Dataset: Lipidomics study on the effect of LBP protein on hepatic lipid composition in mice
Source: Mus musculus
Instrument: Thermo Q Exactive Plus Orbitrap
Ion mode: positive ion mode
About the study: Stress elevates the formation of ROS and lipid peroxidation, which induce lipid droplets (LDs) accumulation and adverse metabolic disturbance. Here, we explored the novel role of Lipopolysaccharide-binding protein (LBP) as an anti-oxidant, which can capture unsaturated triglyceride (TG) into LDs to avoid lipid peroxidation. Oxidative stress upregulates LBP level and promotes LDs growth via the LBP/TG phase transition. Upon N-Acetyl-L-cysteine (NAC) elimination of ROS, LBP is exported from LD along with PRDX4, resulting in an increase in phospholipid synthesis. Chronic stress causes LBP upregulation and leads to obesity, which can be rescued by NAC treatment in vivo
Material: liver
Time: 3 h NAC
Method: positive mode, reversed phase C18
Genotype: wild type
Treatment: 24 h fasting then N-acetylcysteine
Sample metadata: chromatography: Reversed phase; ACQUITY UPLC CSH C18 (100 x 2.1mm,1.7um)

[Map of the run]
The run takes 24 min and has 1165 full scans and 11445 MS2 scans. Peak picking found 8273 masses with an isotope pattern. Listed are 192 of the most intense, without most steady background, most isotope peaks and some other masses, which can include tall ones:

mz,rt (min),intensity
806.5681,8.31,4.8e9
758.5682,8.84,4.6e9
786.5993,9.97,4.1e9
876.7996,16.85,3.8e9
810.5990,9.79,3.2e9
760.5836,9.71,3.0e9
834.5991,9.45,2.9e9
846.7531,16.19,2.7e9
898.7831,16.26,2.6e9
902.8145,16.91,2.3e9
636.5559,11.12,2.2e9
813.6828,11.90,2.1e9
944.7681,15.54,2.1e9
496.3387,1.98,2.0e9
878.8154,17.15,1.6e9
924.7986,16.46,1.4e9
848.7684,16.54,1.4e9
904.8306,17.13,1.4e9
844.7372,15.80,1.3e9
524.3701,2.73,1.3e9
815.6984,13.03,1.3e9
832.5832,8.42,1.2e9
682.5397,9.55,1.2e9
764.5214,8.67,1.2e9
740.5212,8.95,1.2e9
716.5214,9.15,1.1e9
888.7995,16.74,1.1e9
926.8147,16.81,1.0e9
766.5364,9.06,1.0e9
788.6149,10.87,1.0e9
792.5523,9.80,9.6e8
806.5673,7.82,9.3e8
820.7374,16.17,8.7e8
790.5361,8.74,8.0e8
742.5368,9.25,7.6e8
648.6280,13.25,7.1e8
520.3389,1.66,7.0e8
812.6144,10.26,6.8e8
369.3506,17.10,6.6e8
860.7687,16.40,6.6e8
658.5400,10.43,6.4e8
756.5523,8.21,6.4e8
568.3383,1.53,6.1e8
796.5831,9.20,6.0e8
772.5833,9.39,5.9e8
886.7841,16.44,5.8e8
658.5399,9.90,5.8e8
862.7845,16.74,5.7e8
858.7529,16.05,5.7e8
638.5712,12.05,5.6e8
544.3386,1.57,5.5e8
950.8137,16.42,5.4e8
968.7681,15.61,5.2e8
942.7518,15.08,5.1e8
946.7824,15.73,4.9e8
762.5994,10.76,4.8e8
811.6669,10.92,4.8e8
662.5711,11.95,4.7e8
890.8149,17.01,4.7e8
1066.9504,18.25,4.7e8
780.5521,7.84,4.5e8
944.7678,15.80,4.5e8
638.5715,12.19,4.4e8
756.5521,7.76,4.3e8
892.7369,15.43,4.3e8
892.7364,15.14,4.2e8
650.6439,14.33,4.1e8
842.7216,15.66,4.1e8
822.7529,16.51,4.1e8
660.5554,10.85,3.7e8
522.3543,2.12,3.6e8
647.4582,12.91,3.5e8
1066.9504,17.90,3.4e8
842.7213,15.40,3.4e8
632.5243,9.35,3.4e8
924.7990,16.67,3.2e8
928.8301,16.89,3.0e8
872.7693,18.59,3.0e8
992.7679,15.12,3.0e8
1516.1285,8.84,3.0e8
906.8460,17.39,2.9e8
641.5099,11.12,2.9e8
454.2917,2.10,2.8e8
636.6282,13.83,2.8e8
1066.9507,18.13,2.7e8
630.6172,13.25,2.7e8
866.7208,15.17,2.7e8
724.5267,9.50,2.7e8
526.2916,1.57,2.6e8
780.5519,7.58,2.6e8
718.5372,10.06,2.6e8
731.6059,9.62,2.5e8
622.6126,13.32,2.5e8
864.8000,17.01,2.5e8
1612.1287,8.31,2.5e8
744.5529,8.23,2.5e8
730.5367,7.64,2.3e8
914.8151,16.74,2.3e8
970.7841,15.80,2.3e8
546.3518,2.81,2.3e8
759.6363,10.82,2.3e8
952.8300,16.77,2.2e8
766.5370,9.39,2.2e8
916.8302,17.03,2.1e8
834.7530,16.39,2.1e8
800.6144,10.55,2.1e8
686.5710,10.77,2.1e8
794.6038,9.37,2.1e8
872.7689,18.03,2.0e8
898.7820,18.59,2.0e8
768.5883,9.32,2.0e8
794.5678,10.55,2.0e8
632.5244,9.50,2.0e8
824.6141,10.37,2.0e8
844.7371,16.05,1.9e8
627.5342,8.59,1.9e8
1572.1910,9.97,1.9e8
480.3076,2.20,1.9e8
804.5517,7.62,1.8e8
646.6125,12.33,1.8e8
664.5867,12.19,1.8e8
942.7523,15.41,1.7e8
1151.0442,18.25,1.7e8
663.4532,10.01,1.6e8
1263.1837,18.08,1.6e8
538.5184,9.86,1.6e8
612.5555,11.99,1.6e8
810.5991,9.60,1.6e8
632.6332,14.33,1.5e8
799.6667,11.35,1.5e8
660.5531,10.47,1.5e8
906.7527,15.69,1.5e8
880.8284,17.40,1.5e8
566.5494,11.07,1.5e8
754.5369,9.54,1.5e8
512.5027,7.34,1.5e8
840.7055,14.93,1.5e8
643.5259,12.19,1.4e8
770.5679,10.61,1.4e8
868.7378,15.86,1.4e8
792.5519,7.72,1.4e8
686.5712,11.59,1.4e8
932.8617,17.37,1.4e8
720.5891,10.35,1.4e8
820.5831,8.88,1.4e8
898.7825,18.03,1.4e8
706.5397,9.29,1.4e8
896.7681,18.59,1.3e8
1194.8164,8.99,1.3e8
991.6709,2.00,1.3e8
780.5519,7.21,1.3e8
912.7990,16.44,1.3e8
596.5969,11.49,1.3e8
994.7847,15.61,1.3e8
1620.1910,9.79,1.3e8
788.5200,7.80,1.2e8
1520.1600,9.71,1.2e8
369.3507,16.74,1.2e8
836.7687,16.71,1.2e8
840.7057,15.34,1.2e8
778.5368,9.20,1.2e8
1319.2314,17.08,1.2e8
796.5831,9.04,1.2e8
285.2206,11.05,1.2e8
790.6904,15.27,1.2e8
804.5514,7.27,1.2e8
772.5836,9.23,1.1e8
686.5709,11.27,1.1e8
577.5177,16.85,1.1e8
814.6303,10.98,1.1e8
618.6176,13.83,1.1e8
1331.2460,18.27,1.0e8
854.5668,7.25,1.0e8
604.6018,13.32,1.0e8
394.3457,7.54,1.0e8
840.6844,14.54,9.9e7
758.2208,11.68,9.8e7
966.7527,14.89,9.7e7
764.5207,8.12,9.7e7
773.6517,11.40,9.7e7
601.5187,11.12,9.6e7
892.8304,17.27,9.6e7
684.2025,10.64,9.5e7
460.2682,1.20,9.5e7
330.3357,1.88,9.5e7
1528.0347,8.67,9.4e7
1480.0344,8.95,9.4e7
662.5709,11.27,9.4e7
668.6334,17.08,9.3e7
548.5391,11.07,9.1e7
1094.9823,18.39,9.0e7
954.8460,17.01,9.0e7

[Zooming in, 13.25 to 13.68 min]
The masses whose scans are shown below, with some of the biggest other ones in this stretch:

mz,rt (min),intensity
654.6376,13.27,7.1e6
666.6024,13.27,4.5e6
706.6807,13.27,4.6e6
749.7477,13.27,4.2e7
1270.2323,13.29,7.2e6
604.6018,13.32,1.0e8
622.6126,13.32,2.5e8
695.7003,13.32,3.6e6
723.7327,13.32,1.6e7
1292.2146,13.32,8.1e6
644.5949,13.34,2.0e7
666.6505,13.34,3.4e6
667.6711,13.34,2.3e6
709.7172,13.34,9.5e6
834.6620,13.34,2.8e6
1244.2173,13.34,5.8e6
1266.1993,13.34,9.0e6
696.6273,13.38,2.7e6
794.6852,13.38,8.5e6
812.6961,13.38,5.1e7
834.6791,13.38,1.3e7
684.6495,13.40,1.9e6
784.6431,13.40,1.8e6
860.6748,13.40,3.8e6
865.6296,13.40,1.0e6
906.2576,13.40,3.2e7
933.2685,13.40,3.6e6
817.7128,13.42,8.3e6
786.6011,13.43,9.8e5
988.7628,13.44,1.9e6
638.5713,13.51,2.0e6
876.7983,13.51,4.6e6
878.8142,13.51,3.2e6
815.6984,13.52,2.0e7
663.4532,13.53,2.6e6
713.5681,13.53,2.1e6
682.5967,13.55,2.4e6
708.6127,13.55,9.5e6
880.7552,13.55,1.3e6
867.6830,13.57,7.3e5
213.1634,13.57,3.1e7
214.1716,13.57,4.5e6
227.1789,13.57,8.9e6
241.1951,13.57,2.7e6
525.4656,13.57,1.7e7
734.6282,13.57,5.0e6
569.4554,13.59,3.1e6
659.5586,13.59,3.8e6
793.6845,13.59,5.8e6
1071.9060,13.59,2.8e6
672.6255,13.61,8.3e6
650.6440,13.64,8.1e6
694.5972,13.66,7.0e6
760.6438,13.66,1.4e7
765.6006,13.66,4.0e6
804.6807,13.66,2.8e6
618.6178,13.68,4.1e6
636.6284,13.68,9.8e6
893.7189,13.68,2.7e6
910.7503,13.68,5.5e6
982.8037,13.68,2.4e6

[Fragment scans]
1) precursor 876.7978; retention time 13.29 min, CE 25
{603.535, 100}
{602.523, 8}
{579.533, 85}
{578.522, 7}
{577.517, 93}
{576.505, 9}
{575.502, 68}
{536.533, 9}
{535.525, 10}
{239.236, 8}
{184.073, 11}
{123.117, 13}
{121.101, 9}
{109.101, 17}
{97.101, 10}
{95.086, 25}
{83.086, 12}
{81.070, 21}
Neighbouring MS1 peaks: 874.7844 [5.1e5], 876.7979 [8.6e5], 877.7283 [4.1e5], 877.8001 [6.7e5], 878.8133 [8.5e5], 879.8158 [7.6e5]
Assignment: triacylglycerol; TG 52:2; C55H102O6; [M+NH4]+.
Assigned peaks: 81.070: C6H9+; 83.086: C6H11+; 95.086: C7H11+; 97.101: C7H13+; 109.101: C8H13+; 121.101: C9H13+; 123.117: C9H15+; 575.502: C37H67O4+; 603.535: C39H71O4+

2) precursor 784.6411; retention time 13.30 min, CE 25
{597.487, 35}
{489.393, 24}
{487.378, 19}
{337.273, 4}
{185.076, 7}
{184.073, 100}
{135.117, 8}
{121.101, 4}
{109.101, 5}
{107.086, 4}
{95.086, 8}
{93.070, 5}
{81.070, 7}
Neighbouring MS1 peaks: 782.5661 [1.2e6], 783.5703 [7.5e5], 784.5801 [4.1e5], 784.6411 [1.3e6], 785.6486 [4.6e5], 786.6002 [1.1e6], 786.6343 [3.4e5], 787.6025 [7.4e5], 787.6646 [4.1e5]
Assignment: Level 3: TG 46:6 | C49H82O6 | [M+NH4]+.
Assigned peaks: 81.070: C6H9+; 93.070: C7H9+; 95.086: C7H11+; 107.086: C8H11+; 109.101: C8H13+; 121.101: C9H13+; 135.117: C10H15+; 487.378: C31H51O4+; 489.393: C31H53O4+; 597.487: C39H65O4+

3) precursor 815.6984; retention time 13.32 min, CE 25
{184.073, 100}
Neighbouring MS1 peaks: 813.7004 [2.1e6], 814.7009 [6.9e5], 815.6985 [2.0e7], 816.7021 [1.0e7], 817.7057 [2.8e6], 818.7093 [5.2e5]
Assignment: [M+H]+ of SM 42:1;O2, C47H95N2O6P.
Assigned peaks: 184.073: C5H15NO4P+

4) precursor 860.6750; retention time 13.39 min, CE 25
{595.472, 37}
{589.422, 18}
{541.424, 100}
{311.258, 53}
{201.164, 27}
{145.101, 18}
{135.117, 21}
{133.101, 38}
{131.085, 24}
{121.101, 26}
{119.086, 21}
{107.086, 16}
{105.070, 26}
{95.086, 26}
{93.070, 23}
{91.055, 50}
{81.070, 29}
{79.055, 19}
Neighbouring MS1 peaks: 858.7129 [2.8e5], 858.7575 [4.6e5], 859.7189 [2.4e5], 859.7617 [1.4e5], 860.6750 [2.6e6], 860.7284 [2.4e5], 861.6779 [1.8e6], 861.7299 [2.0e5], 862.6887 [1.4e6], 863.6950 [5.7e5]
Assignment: Likely formula C55H86O6 ([M+NH4]+, ion C55H90NO6+). Class: Glycerolipids.
Assigned peaks: 79.055: C6H7+; 81.070: C6H9+; 91.055: C7H7+; 93.070: C7H9+; 95.086: C7H11+; 105.070: C8H9+; 107.086: C8H11+; 119.086: C9H11+; 121.101: C9H13+; 131.085: C10H11+; 133.101: C10H13+; 135.117: C10H15+; 145.101: C11H13+; 201.164: C15H21+; 311.258: C19H35O3+; 541.424: C35H57O4+; 595.472: C39H63O4+

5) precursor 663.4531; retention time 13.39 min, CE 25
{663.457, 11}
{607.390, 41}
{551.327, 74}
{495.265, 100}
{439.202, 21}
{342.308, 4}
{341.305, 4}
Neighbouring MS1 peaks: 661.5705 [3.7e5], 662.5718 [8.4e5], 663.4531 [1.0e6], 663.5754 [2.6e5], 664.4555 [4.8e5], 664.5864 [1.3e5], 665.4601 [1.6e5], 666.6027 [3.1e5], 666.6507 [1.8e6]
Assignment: [M+H]+, C42H63O4P, CC(C)(C)c1ccc(OP(=O)(Oc2ccc(C(C)(C)C)cc2C(C)(C)C)Oc2ccc(C(C)(C)C)cc2C(C)(C)C)c(C(C)(C)C)c1, Tris(2,4-di-tert-butylphenyl)phosphate [level 2]. Class: Organic phosphoric acids and derivatives.
Assigned peaks: 439.202: C26H32O4P+; 495.265: C30H40O4P+; 551.327: C34H48O4P+; 607.390: C38H56O4P+ (C4H8 lost); 663.457: precursor

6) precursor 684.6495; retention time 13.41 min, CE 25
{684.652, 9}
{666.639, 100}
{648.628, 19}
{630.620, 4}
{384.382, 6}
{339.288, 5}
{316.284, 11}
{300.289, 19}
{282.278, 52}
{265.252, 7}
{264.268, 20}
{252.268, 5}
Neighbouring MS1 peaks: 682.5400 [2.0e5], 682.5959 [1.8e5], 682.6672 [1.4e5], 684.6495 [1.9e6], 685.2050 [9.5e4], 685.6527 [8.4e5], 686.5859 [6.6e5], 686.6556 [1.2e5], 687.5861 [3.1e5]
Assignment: Likely formula C42H85NO5 ([M+H]+, ion C42H86NO5+).
Assigned peaks: 252.268: C17H34N+; 265.252: C18H33O+; 300.289: C18H38NO2+; 316.284: C18H38NO3+; 630.620: C42H80NO2+ (3 H2O lost); 648.628: C42H82NO3+ (2 H2O lost); 666.639: C42H84NO4+ (H2O lost); 684.652: precursor

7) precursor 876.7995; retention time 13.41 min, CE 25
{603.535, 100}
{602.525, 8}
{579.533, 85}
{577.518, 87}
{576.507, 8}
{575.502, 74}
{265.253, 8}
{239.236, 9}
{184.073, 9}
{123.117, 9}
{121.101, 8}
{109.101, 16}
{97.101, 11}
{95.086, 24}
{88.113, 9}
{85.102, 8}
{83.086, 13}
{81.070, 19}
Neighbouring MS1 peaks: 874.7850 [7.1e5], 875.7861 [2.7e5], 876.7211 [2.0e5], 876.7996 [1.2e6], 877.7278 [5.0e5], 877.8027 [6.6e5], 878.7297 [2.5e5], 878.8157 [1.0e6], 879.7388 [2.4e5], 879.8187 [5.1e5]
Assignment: Level 3: TG 52:2 | C55H102O6 | [M+NH4]+.
Assigned peaks: 81.070: C6H9+; 83.086: C6H11+; 85.102: C6H13+; 88.113: C5H14N+; 95.086: C7H11+; 97.101: C7H13+; 109.101: C8H13+; 121.101: C9H13+; 123.117: C9H15+; 265.253: C18H33O+; 575.502: C37H67O4+; 603.535: C39H71O4+

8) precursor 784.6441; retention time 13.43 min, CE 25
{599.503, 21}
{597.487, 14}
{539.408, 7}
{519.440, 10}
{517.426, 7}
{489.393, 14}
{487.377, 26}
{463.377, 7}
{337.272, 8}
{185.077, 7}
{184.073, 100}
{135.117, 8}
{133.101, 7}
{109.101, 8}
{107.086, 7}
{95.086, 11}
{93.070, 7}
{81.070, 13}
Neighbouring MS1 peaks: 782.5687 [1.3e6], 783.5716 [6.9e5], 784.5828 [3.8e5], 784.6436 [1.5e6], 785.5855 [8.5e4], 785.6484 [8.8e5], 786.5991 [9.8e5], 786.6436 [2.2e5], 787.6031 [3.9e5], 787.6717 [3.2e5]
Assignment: [M+NH4]+ of TG 46:6, C49H82O6 (rule-based lipid annotation).
Assigned peaks: 81.070: C6H9+; 93.070: C7H9+; 95.086: C7H11+; 107.086: C8H11+; 109.101: C8H13+; 133.101: C10H13+; 135.117: C10H15+; 487.377: C31H51O4+; 489.393: C31H53O4+; 517.426: C33H57O4+; 519.440: C33H59O4+; 539.408: C35H55O4+; 597.487: C39H65O4+; 599.503: C39H67O4+

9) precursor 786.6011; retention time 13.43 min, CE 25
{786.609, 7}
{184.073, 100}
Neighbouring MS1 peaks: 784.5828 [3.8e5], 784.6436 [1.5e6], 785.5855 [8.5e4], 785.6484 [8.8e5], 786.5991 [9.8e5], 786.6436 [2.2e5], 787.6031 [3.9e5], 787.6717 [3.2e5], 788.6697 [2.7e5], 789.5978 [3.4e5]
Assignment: Fragments are those of a phosphatidylcholine. Mass fits PC 36:2, C44H84NO8P, as [M+H]+.
Assigned peaks: 184.073: C5H15NO4P+; 786.609: precursor

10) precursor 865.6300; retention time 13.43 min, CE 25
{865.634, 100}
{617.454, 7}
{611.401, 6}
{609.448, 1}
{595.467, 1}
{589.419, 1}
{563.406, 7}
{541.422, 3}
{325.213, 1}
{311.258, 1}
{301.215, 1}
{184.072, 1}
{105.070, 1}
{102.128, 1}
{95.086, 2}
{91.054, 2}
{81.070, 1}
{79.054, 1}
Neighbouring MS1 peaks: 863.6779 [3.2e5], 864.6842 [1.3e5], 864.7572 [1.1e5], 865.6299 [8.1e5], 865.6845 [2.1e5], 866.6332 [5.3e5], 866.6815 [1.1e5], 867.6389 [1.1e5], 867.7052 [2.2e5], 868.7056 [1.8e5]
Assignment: Appears at about the same time as scan 4, and together they fit one molecule, C55H86O6, as [M+NH4]+ there and [M+Na]+ here. The ion is then C55H86NaO6+.
Assigned peaks: 79.054: C6H7+; 81.070: C6H9+; 91.054: C7H7+; 95.086: C7H11+; 105.070: C8H9+; 301.215: C18H30NaO2+; 325.213: C20H30NaO2+; 541.422: C33H58NaO4+; 563.406: C35H56NaO4+; 609.448: C37H62NaO5+; 617.454: C39H62NaO4+; 865.634: precursor

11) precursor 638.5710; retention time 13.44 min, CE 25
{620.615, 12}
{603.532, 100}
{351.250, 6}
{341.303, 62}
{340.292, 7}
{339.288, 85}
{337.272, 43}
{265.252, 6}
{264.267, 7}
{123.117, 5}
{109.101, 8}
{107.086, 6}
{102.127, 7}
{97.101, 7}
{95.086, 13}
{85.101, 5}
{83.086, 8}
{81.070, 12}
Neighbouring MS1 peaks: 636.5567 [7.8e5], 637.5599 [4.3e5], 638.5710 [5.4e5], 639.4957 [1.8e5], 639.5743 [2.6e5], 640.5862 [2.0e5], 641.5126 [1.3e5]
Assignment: DG 36:2, C39H72O5, [M+NH4]+; diacylglycerol by its class-specific fragments. Only the total of carbons and double bonds is known.
Assigned peaks: 81.070: C6H9+; 83.086: C6H11+; 85.101: C6H13+; 95.086: C7H11+; 97.101: C7H13+; 102.127: C6H16N+; 107.086: C8H11+; 109.101: C8H13+; 123.117: C9H15+; 265.252: C18H33O+

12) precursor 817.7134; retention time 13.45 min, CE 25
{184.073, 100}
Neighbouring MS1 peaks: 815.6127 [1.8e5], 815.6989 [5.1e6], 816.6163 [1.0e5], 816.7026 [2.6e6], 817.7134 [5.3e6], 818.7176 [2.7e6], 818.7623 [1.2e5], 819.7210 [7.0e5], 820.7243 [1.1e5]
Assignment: [M+H]+ of SM 42:0;O2, C47H97N2O6P (rule-based lipid annotation).
Assigned peaks: 184.073: C5H15NO4P+

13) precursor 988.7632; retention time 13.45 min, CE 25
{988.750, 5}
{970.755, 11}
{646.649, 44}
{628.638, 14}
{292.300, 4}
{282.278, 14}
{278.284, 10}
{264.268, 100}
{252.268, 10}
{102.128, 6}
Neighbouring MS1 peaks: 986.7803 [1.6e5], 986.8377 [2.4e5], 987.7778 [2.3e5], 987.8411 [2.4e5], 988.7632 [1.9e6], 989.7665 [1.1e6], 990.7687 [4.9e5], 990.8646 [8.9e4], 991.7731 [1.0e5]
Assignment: Likely formula C55H105NO13 ([M+H]+, ion C55H106NO13+). Class: Sphingolipids.
Assigned peaks: 102.128: C6H16N+; 264.268: C18H34N+; 278.284: C19H36N+; 292.300: C20H38N+; 628.638: C43H82NO+; 646.649: C43H84NO2+; 970.755: C55H104NO12+ (H2O lost)

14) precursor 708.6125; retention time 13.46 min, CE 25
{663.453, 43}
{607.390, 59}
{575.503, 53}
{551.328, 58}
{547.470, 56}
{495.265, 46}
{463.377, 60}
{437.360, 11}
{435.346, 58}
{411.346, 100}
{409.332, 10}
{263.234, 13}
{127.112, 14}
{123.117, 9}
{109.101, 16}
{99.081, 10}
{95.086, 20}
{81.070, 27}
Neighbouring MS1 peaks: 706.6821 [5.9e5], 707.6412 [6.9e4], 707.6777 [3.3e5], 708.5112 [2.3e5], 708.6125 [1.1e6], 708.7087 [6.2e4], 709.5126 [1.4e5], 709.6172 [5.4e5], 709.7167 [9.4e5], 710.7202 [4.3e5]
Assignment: Lipid: TG 40:2 (C43H78O6, [M+NH4]+).
Assigned peaks: 81.070: C6H9+; 95.086: C7H11+; 99.081: C6H11O+; 109.101: C8H13+; 123.117: C9H15+; 127.112: C8H15O+; 409.332: C25H45O4+; 411.346: C25H47O4+; 463.377: C29H51O4+; 575.503: C37H67O4+

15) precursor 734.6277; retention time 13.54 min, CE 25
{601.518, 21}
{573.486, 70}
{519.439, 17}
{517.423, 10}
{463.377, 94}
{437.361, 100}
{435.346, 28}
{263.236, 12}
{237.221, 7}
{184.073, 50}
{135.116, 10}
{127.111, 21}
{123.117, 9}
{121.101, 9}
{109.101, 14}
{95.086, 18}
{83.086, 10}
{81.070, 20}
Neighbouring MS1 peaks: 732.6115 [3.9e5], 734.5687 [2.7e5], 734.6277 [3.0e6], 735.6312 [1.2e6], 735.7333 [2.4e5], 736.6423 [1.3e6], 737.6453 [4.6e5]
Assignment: triacylglycerol; TG 42:3; C45H80O6; [M+NH4]+.
Assigned peaks: 81.070: C6H9+; 83.086: C6H11+; 95.086: C7H11+; 109.101: C8H13+; 121.101: C9H13+; 123.117: C9H15+; 127.111: C8H15O+; 135.116: C10H15+; 263.236: C18H31O+; 601.518: C39H69O4+

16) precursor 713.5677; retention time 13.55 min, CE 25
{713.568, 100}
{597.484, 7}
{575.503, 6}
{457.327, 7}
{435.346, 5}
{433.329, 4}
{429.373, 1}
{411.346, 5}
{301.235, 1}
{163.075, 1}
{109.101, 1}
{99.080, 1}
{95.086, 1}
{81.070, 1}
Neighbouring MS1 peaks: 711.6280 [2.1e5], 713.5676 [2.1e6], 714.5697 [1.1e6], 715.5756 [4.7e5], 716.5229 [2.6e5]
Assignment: Appears at about the same time as scan 14, and the two masses fit one molecule, C43H78O6, as [M+NH4]+ there and [M+Na]+ here. So this ion is probably C43H78NaO6+.
Assigned peaks: 81.070: C6H9+; 95.086: C7H11+; 99.080: C6H11O+; 109.101: C8H13+; 163.075: C10H11O2+; 433.329: C25H46NaO4+; 597.484: C37H66NaO4+; 713.568: precursor

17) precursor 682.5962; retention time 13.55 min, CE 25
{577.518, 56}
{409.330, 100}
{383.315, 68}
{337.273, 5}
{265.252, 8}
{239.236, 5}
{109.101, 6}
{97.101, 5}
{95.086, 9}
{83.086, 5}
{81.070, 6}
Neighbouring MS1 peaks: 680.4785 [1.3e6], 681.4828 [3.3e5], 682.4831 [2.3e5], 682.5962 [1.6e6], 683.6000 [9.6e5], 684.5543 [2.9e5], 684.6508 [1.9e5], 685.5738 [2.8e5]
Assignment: Likely formula C41H76O6 ([M+NH4]+, ion C41H80NO6+). Class: Glycerolipids.
Assigned peaks: 81.070: C6H9+; 83.086: C6H11+; 95.086: C7H11+; 97.101: C7H13+; 109.101: C8H13+; 337.273: C21H37O3+; 383.315: C23H43O4+; 409.330: C25H45O4+; 577.518: C37H69O4+

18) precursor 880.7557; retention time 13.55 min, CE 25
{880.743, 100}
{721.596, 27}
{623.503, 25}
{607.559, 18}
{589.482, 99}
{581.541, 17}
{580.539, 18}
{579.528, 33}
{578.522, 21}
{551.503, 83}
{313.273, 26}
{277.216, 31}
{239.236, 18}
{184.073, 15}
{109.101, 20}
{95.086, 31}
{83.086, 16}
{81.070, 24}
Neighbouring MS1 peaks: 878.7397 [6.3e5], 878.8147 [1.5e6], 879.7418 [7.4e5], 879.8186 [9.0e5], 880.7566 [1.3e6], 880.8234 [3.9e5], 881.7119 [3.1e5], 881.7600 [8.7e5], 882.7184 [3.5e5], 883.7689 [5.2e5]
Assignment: By mass alone: 109.101 C8H13+, 95.086 C7H11+, 83.086 C6H11+, 81.070 C6H9+.

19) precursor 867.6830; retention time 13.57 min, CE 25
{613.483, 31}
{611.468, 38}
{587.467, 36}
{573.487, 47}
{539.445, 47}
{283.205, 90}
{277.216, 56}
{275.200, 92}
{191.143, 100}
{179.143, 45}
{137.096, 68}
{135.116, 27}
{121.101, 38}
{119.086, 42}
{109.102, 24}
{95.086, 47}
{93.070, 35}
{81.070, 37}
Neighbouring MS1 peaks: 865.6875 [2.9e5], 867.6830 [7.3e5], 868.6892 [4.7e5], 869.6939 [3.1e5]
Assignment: By mass alone: 135.116 C10H15+, 121.101 C9H13+, 119.086 C9H11+, 109.102 C8H13+, 95.086 C7H11+, 93.070 C7H9+, 81.070 C6H9+.

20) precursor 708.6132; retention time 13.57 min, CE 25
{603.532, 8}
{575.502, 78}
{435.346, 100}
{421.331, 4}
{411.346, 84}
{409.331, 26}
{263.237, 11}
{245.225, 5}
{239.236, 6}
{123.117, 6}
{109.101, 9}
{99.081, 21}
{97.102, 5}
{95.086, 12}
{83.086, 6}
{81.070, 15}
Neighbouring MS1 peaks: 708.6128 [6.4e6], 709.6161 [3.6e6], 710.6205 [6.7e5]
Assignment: [M+NH4]+ of TG 40:2, C43H78O6 (rule-based lipid annotation).
Assigned peaks: 81.070: C6H9+; 83.086: C6H11+; 95.086: C7H11+; 97.102: C7H13+; 99.081: C6H11O+; 109.101: C8H13+; 123.117: C9H15+; 263.237: C18H31O+; 409.331: C25H45O4+; 411.346: C25H47O4+; 421.331: C26H45O4+; 435.346: C27H47O4+; 575.502: C37H67O4+

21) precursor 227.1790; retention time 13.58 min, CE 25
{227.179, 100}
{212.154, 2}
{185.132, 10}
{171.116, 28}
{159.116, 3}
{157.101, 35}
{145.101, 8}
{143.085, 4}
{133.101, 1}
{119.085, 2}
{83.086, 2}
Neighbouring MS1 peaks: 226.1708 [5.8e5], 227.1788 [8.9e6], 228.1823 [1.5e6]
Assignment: The ion is C17H23+.
Assigned peaks: 83.086: C6H11+; 119.085: C9H11+; 133.101: C10H13+ (C7H10 lost); 143.085: C11H11+ (C6H12 lost); 145.101: C11H13+ (C6H10 lost); 157.101: C12H13+ (C5H10 lost); 159.116: C12H15+ (C5H8 lost); 171.116: C13H15+ (C4H8 lost); 185.132: C14H17+ (C3H6 lost); 227.179: precursor

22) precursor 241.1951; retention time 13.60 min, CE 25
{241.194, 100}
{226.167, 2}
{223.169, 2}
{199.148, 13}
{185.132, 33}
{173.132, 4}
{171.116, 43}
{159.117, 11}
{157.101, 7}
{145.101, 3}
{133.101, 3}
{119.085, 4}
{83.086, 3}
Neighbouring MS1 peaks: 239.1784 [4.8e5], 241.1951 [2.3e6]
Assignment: The ion is C18H25+.
Assigned peaks: 83.086: C6H11+; 119.085: C9H11+; 133.101: C10H13+; 145.101: C11H13+ (C7H12 lost); 157.101: C12H13+ (C6H12 lost); 159.117: C12H15+ (C6H10 lost); 171.116: C13H15+ (C5H10 lost); 173.132: C13H17+ (C5H8 lost); 185.132: C14H17+ (C4H8 lost); 199.148: C15H19+ (C3H6 lost); 241.194: precursor

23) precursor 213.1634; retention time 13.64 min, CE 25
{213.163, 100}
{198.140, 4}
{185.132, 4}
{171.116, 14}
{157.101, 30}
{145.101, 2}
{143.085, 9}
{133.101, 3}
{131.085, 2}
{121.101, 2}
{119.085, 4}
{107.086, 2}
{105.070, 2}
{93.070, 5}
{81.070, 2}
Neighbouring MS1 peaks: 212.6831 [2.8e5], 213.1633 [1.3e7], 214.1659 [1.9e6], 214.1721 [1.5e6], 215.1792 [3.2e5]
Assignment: The ion is C16H21+.
Assigned peaks: 81.070: C6H9+; 93.070: C7H9+; 105.070: C8H9+; 107.086: C8H11+; 119.085: C9H11+ (C7H10 lost); 121.101: C9H13+ (C7H8 lost); 131.085: C10H11+ (C6H10 lost); 133.101: C10H13+ (C6H8 lost); 143.085: C11H11+ (C5H10 lost); 145.101: C11H13+ (C5H8 lost); 157.101: C12H13+ (C4H8 lost); 171.116: C13H15+ (C3H6 lost); 185.132: C14H17+ (C2H4 lost); 213.163: precursor

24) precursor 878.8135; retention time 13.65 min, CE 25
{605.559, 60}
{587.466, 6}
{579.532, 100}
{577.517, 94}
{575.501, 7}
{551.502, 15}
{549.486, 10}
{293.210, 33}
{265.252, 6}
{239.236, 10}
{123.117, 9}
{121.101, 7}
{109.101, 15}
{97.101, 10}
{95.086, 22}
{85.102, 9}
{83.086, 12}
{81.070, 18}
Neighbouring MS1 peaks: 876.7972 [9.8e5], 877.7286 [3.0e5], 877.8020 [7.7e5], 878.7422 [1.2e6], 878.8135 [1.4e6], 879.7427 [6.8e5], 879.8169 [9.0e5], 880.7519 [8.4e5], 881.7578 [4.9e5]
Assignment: The ion is C55H108NO6+. This scan alone may not settle the call.

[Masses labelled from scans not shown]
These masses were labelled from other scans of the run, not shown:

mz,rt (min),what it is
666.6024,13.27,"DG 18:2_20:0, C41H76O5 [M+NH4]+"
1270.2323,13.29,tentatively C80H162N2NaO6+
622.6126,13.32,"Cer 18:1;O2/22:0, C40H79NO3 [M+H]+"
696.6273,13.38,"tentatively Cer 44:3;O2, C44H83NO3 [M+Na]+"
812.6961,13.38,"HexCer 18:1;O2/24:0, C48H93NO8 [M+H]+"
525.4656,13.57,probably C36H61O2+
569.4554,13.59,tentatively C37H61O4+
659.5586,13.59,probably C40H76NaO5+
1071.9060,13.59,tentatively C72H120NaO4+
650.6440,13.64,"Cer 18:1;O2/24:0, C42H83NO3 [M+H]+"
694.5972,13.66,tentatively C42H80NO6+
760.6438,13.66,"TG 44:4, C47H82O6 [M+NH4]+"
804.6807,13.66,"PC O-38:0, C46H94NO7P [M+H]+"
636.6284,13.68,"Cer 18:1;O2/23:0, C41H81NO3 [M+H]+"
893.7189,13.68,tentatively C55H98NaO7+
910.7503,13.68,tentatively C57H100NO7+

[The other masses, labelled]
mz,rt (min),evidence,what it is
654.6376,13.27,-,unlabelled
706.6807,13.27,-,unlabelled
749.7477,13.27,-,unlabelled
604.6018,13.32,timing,probably [M+H-H2O]+ of the molecule that gives 622.6126 (Cer 18:1;O2/22:0)
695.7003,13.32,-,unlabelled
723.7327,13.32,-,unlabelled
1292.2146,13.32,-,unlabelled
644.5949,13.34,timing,probably [M+Na]+ of the molecule that gives 622.6126 (Cer 18:1;O2/22:0)
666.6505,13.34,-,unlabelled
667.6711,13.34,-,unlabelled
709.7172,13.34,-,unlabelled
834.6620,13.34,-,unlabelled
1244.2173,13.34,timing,probably [2M+H]+ of the molecule that gives 622.6126 (Cer 18:1;O2/22:0)
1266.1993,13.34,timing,probably [2M+Na]+ of the molecule that gives 622.6126 (Cer 18:1;O2/22:0)
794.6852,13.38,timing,probably [M+H-H2O]+ of the molecule that gives 812.6961 (HexCer 18:1;O2/24:0)
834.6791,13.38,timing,probably [M+Na]+ of the molecule that gives 812.6961 (HexCer 18:1;O2/24:0)
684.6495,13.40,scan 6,probably C42H85NO5 [M+H]+
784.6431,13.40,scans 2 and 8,"TG 46:6, C49H82O6 [M+NH4]+"
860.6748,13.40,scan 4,probably C55H86O6 [M+NH4]+
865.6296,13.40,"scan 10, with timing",probably [M+Na]+ of the molecule that gives 860.6748 (C55H86O6)
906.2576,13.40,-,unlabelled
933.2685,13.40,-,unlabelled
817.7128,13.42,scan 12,"SM 42:0;O2, C47H97N2O6P [M+H]+"
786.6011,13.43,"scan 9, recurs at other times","PC 36:2, C44H84NO8P [M+H]+ (perhaps background, or a peak's tail)"
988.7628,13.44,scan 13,probably C55H105NO13 [M+H]+
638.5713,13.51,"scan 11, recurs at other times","DG 36:2, C39H72O5 [M+NH4]+ (perhaps background, or a peak's tail)"
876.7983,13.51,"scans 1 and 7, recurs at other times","TG 52:2, C55H102O6 [M+NH4]+ (perhaps background, or a peak's tail)"
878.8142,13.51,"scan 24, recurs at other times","probably C55H108NO6+ (perhaps background, or a peak's tail)"
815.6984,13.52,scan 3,"SM 42:1;O2, C47H95N2O6P [M+H]+"
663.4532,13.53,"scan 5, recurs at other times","putatively Tris(2,4-di-tert-butylphenyl)phosphate, C42H63O4P [M+H]+, usually a lab contaminant (perhaps background, or a peak's tail)"
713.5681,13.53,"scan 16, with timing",probably [M+Na]+ of the molecule that gives 708.6127 (TG 40:2)
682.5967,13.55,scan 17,probably C41H76O6 [M+NH4]+
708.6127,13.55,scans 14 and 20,"TG 40:2, C43H78O6 [M+NH4]+"
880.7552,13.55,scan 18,unlabelled
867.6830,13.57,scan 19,unlabelled
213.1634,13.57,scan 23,C16H21+
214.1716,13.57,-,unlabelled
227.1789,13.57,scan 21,C17H23+
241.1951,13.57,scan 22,C18H25+
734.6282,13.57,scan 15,"TG 42:3, C45H80O6 [M+NH4]+"
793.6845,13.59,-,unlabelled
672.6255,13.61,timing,probably [M+Na]+ of the molecule that gives 650.6440 (Cer 18:1;O2/24:0)
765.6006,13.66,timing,probably [M+Na]+ of the molecule that gives 760.6438 (TG 44:4)
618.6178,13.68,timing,probably [M+H-H2O]+ of the molecule that gives 636.6284 (Cer 18:1;O2/23:0)
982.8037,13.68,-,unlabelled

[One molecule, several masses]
- At 13.32 min, 5 masses probably come from one molecule, Cer 18:1;O2/22:0 (C40H79NO3): 622.6126 [M+H]+, 644.5949 [M+Na]+, 604.6018 [M+H-H2O]+, 1244.2173 [2M+H]+ and 1266.1993 [2M+Na]+.
- At 13.38 min, 3 masses probably come from one molecule, HexCer 18:1;O2/24:0 (C48H93NO8): 812.6961 [M+H]+, 834.6791 [M+Na]+ and 794.6852 [M+H-H2O]+.
- At 13.40 min, 2 masses probably come from one molecule, C55H86O6: 860.6748 [M+NH4]+ and 865.6296 [M+Na]+.
- At 13.55 min, 2 masses probably come from one molecule, TG 40:2 (C43H78O6): 708.6127 [M+NH4]+ and 713.5681 [M+Na]+.
- At 13.64 min, 2 masses probably come from one molecule, Cer 18:1;O2/24:0 (C42H83NO3): 650.6440 [M+H]+ and 672.6255 [M+Na]+.
- At 13.66 min, 2 masses probably come from one molecule, TG 44:4 (C47H82O6): 760.6438 [M+NH4]+ and 765.6006 [M+Na]+.
- At 13.68 min, 2 masses probably come from one molecule, Cer 18:1;O2/23:0 (C41H81NO3): 636.6284 [M+H]+ and 618.6178 [M+H-H2O]+.